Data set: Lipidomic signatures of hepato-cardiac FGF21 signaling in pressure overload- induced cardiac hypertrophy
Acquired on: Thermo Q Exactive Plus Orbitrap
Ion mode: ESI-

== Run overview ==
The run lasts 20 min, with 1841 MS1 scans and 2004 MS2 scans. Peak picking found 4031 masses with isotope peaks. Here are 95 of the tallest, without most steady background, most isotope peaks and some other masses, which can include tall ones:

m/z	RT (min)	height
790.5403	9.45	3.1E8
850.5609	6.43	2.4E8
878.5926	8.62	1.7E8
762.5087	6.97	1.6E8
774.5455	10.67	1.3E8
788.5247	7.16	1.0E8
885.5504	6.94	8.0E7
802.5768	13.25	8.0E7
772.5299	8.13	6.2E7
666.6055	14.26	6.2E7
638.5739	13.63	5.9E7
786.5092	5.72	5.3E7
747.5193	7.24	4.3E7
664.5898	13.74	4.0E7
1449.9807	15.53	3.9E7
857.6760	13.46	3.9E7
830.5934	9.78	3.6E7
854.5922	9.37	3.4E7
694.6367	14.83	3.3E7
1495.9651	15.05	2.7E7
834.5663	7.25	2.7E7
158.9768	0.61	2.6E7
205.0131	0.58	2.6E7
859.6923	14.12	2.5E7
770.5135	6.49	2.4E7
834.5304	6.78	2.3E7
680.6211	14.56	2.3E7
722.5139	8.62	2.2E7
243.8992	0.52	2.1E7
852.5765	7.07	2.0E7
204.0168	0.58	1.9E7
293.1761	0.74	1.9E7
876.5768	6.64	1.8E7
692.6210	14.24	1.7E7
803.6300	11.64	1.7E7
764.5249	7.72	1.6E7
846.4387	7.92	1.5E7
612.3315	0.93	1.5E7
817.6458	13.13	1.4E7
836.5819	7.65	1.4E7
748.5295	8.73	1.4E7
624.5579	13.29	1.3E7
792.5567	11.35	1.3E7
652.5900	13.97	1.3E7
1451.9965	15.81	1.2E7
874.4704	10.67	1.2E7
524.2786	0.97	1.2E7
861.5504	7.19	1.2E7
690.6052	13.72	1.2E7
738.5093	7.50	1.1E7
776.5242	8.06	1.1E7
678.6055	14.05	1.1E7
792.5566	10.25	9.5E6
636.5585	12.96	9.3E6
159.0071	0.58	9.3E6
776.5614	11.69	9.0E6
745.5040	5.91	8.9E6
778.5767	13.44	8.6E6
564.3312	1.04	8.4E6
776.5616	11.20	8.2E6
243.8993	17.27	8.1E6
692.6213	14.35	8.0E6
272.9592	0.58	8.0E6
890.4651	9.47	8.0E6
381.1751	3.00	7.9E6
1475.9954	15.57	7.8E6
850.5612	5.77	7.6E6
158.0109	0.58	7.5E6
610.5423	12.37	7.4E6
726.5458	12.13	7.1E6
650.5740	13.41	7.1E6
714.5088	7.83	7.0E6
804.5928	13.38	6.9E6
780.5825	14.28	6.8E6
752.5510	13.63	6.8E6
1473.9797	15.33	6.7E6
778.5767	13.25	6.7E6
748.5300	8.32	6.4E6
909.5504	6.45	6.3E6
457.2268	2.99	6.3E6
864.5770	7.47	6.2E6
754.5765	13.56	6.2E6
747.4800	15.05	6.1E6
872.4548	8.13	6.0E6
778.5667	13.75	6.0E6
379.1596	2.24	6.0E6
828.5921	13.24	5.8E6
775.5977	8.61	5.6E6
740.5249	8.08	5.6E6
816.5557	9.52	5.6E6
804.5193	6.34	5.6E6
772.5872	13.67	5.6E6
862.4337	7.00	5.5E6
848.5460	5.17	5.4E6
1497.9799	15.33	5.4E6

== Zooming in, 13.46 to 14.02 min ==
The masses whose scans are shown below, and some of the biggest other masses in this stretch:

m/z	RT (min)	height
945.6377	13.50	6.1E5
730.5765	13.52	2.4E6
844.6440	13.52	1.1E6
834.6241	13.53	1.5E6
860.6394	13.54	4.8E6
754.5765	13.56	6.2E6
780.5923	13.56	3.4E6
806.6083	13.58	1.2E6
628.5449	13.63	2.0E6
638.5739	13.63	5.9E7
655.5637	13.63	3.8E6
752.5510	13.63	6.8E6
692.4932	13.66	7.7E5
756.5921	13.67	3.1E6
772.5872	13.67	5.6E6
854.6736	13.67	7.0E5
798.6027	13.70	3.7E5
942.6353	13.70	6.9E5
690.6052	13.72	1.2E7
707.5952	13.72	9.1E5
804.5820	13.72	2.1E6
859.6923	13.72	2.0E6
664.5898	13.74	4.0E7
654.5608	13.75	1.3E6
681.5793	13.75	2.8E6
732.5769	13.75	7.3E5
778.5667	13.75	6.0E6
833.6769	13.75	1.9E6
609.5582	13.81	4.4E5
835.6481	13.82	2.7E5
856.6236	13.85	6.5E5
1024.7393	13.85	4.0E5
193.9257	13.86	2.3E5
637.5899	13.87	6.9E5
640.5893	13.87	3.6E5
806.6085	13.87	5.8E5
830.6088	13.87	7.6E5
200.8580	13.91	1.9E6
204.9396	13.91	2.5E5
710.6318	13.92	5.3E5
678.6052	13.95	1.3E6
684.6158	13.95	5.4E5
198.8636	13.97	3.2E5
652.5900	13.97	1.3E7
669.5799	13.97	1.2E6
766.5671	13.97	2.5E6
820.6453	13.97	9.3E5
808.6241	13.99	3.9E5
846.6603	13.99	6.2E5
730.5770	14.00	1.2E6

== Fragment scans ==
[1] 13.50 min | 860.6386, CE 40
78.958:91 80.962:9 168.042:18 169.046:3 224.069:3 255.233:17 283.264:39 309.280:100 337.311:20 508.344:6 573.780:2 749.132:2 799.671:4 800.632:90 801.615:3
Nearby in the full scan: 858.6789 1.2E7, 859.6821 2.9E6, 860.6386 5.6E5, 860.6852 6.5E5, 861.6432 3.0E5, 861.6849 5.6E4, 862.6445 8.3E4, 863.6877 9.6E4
C47H91NO10P-; most likely C46H90NO8P as [M+HCOO]-. No structure assigned. Estimated probability 0.92. Likely class: Glycerophospholipids.
Assigned peaks:
337.311 C22H41O2-
309.280 C20H37O2-
283.264 C18H35O2-
255.233 C16H31O2-
168.042 C4H11NO4P-

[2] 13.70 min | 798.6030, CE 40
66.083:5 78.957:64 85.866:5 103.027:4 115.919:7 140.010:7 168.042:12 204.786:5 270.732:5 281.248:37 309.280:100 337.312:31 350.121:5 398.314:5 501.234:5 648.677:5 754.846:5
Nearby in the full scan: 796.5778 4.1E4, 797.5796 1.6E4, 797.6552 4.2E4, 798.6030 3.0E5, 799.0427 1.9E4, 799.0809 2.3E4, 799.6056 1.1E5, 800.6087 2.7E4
Level 3: PE 20:1_20:1 | C45H86NO8P | [M-H]-.
Assigned peaks:
309.280 C20H37O2-
281.248 C18H33O2-
168.042 C4H11NO4P-

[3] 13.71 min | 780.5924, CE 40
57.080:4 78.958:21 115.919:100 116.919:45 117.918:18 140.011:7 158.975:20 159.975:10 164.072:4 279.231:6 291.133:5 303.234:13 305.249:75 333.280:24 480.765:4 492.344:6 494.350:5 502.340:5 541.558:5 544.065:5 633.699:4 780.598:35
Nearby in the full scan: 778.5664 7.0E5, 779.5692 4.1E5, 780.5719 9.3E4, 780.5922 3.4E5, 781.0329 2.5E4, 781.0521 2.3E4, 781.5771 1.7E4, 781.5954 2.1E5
The ion is C45H83NO7P-. Much of the strong signal is not assigned to this ion.

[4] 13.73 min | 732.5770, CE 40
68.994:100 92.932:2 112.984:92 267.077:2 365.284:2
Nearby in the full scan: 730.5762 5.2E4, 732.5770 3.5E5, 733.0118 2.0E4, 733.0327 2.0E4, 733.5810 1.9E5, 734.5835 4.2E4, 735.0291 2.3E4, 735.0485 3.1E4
Ion formula probably C42H79NNaO7-. Another ion of the same compound would help confirm this. Much of the strong signal is not assigned to this ion.

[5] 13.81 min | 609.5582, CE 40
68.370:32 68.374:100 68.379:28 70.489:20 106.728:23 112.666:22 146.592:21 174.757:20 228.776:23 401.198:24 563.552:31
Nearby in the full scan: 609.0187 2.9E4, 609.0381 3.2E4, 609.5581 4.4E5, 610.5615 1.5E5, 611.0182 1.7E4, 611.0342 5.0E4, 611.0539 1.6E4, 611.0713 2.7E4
Ion formula probably C37H73N2O4-. Much of the strong signal is not assigned to this ion.

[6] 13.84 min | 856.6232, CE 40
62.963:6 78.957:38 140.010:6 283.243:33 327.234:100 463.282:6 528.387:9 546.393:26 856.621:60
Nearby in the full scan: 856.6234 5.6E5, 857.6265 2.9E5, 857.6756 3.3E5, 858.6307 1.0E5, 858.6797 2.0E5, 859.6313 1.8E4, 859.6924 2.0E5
A weak lead: PE O-46:8, C51H88NO7P, [M-H]-. Estimated probability 0.59.
Assigned peaks:
856.621 C51H87NO7P- precursor
463.282 C23H44O7P-
283.243 C21H31-

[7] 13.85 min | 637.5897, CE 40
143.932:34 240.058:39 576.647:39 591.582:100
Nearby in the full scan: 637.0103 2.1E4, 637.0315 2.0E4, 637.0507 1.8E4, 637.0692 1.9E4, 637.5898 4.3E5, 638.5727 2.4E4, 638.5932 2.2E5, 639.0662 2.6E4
Ion formula probably C39H77N2O4-.

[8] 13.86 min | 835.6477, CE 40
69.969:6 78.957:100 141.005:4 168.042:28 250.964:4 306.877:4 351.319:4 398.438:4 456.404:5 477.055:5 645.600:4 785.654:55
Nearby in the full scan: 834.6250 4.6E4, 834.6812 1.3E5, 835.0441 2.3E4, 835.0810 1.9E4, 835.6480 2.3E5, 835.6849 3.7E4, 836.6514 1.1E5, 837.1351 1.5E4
Ion formula probably C46H93ClN2O6P-. Much of the strong signal is not assigned to this ion.

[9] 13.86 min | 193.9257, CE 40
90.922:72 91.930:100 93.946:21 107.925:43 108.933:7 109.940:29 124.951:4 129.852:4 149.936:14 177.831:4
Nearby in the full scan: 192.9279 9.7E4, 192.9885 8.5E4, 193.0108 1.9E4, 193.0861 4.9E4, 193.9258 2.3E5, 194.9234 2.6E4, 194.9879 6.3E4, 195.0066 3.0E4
Likely inorganic or metal-containing ion. Estimated probability 0.80.

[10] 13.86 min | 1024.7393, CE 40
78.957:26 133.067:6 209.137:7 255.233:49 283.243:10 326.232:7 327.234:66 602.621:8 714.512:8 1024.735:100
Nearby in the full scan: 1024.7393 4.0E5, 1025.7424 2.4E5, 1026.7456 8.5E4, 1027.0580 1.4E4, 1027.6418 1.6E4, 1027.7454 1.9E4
C61H103NO9P-; most likely C61H104NO9P as [M-H]-. No structure assigned. Estimated probability 0.84.
Assigned peaks:
1024.735 C61H103NO9P- precursor
714.512 C47H71O3P-•
326.232 C18H32NO4-
283.243 C21H31-
255.233 C16H31O2-

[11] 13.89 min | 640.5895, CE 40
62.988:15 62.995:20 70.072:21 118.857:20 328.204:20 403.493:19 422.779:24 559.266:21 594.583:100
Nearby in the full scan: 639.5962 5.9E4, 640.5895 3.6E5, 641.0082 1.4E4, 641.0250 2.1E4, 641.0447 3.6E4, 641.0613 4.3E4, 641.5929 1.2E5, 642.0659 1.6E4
The ion is C39H78NO5-.

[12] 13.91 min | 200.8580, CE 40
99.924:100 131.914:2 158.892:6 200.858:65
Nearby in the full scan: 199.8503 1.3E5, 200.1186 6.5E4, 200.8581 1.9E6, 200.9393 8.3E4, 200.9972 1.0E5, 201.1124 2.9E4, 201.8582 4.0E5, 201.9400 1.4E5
Likely inorganic or metal-containing ion. Estimated probability 0.80.

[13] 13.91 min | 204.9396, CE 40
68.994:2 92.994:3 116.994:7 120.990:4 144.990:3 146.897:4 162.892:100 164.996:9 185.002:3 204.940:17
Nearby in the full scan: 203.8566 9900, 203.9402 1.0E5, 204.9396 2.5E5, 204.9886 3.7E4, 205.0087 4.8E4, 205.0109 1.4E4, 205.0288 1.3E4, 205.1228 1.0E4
Likely inorganic or metal-containing ion. Estimated probability 0.80.

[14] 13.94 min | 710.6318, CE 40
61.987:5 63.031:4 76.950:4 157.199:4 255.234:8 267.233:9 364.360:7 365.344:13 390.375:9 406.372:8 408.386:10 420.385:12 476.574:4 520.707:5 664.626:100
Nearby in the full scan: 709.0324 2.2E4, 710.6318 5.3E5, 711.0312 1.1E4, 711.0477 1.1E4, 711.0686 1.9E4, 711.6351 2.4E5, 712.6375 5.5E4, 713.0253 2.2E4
The ion is C43H84NO6-. Estimated probability 1.00. Likely class: Sphingolipids.
Assigned peaks:
664.626 C42H82NO4- (CH2O2 lost)
420.385 C27H50NO2-
390.375 C26H48NO-
267.233 C17H31O2-

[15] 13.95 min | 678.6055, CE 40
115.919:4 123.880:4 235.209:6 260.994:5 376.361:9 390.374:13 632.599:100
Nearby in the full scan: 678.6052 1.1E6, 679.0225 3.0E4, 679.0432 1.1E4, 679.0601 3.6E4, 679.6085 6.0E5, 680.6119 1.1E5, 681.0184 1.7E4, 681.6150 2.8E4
The ion is C42H80NO5-. Estimated probability 1.00. Likely class: Sphingolipids.
Assigned peaks:
632.599 C41H78NO3- (CH2O2 lost)
390.374 C26H48NO-

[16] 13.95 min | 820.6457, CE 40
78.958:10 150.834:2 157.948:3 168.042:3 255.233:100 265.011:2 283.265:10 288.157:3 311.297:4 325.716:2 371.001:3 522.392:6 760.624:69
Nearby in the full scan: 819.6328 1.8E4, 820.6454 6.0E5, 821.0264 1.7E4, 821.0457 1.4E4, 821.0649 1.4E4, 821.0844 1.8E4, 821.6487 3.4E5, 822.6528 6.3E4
A weak lead: PC O-36:0, C44H90NO7P, [M+HCOO]-. Estimated probability 0.62.
Assigned peaks:
522.392 C27H57NO6P-
255.233 C16H31O2-

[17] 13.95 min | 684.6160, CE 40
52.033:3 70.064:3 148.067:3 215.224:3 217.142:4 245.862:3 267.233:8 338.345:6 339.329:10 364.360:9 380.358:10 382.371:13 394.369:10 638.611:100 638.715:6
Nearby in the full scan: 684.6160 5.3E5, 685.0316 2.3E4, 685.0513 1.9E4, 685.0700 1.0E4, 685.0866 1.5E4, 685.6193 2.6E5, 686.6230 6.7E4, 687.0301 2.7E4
The ion is C41H82NO6-. A better scan would help confirm this.

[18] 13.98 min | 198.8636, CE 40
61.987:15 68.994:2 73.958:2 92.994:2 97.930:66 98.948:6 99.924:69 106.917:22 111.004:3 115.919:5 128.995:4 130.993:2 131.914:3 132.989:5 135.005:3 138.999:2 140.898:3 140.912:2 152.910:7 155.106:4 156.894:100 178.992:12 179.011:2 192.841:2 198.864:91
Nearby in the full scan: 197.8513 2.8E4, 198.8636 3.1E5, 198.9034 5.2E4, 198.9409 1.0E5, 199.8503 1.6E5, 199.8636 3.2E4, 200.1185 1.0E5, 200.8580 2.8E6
Likely inorganic or metal-containing ion. Estimated probability 0.80.

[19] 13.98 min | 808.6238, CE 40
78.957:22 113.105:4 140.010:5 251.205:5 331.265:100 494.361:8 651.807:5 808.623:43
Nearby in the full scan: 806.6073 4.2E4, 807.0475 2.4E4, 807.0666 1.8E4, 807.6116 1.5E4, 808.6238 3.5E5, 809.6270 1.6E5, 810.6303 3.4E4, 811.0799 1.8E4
C47H87NO7P-; most likely C47H88NO7P as [M-H]-. No structure assigned. Estimated probability 0.75. Likely class: Glycerophospholipids. A better scan would help confirm this.
Assigned peaks:
808.623 C47H87NO7P- precursor
494.361 C25H53NO6P-
331.265 C22H35O2-

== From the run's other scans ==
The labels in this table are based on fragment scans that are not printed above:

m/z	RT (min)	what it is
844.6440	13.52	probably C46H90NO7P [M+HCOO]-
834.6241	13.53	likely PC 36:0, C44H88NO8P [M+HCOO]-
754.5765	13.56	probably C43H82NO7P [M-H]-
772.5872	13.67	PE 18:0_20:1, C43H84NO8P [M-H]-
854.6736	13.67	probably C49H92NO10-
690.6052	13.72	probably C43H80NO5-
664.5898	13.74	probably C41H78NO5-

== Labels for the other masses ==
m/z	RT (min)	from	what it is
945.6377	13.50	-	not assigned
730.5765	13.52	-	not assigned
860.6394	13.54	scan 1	probably C46H90NO8P [M+HCOO]-
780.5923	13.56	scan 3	probably C45H83NO7P- (the spectrum may be mixed)
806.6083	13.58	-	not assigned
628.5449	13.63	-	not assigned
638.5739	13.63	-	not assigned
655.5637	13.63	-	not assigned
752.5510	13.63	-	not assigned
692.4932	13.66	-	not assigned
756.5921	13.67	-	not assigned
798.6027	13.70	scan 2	PE 20:1_20:1, C45H86NO8P [M-H]-
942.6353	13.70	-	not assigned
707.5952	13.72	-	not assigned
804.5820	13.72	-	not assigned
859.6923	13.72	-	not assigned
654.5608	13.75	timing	probably [M+Cl]- of the molecule that gives 664.5898 (C40H77NO3)
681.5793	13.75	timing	probably [M+NO3]- of the molecule that gives 664.5898 (C40H77NO3)
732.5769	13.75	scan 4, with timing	probably [M+HCOO+HCOONa]- of the molecule that gives 664.5898 (C40H77NO3)
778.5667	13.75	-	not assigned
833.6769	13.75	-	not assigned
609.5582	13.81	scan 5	tentatively C37H73N2O4- (the spectrum may be mixed)
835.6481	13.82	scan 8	tentatively C46H93ClN2O6P- (the spectrum may be mixed)
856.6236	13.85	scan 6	tentatively PE O-46:8, C51H88NO7P [M-H]-
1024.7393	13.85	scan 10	probably C61H104NO9P [M-H]-
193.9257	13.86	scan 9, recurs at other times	probably an inorganic or metal-containing ion (perhaps background, or a peak's tail)
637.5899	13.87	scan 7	tentatively C39H77N2O4-
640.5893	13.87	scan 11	probably C39H78NO5-
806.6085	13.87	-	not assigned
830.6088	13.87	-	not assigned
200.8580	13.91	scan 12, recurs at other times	probably an inorganic or metal-containing ion (perhaps background, or a peak's tail)
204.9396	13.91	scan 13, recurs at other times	probably an inorganic or metal-containing ion (perhaps background, or a peak's tail)
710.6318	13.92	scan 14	C43H84NO6-
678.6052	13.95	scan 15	C42H80NO5-
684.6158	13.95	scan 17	probably C41H82NO6-
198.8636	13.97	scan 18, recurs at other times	probably an inorganic or metal-containing ion (perhaps background, or a peak's tail)
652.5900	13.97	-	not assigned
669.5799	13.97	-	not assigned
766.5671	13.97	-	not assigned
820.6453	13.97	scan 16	tentatively PC O-36:0, C44H90NO7P [M+HCOO]-
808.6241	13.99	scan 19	probably C47H88NO7P [M-H]-
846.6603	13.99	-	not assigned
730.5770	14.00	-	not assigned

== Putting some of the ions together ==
- At 13.74 min, 4 masses probably come from one molecule, C40H77NO3: 664.5898 [M+HCOO]-, 654.5608 [M+Cl]-, 681.5793 [M+NO3]- and 732.5769 [M+HCOO+HCOONa]-.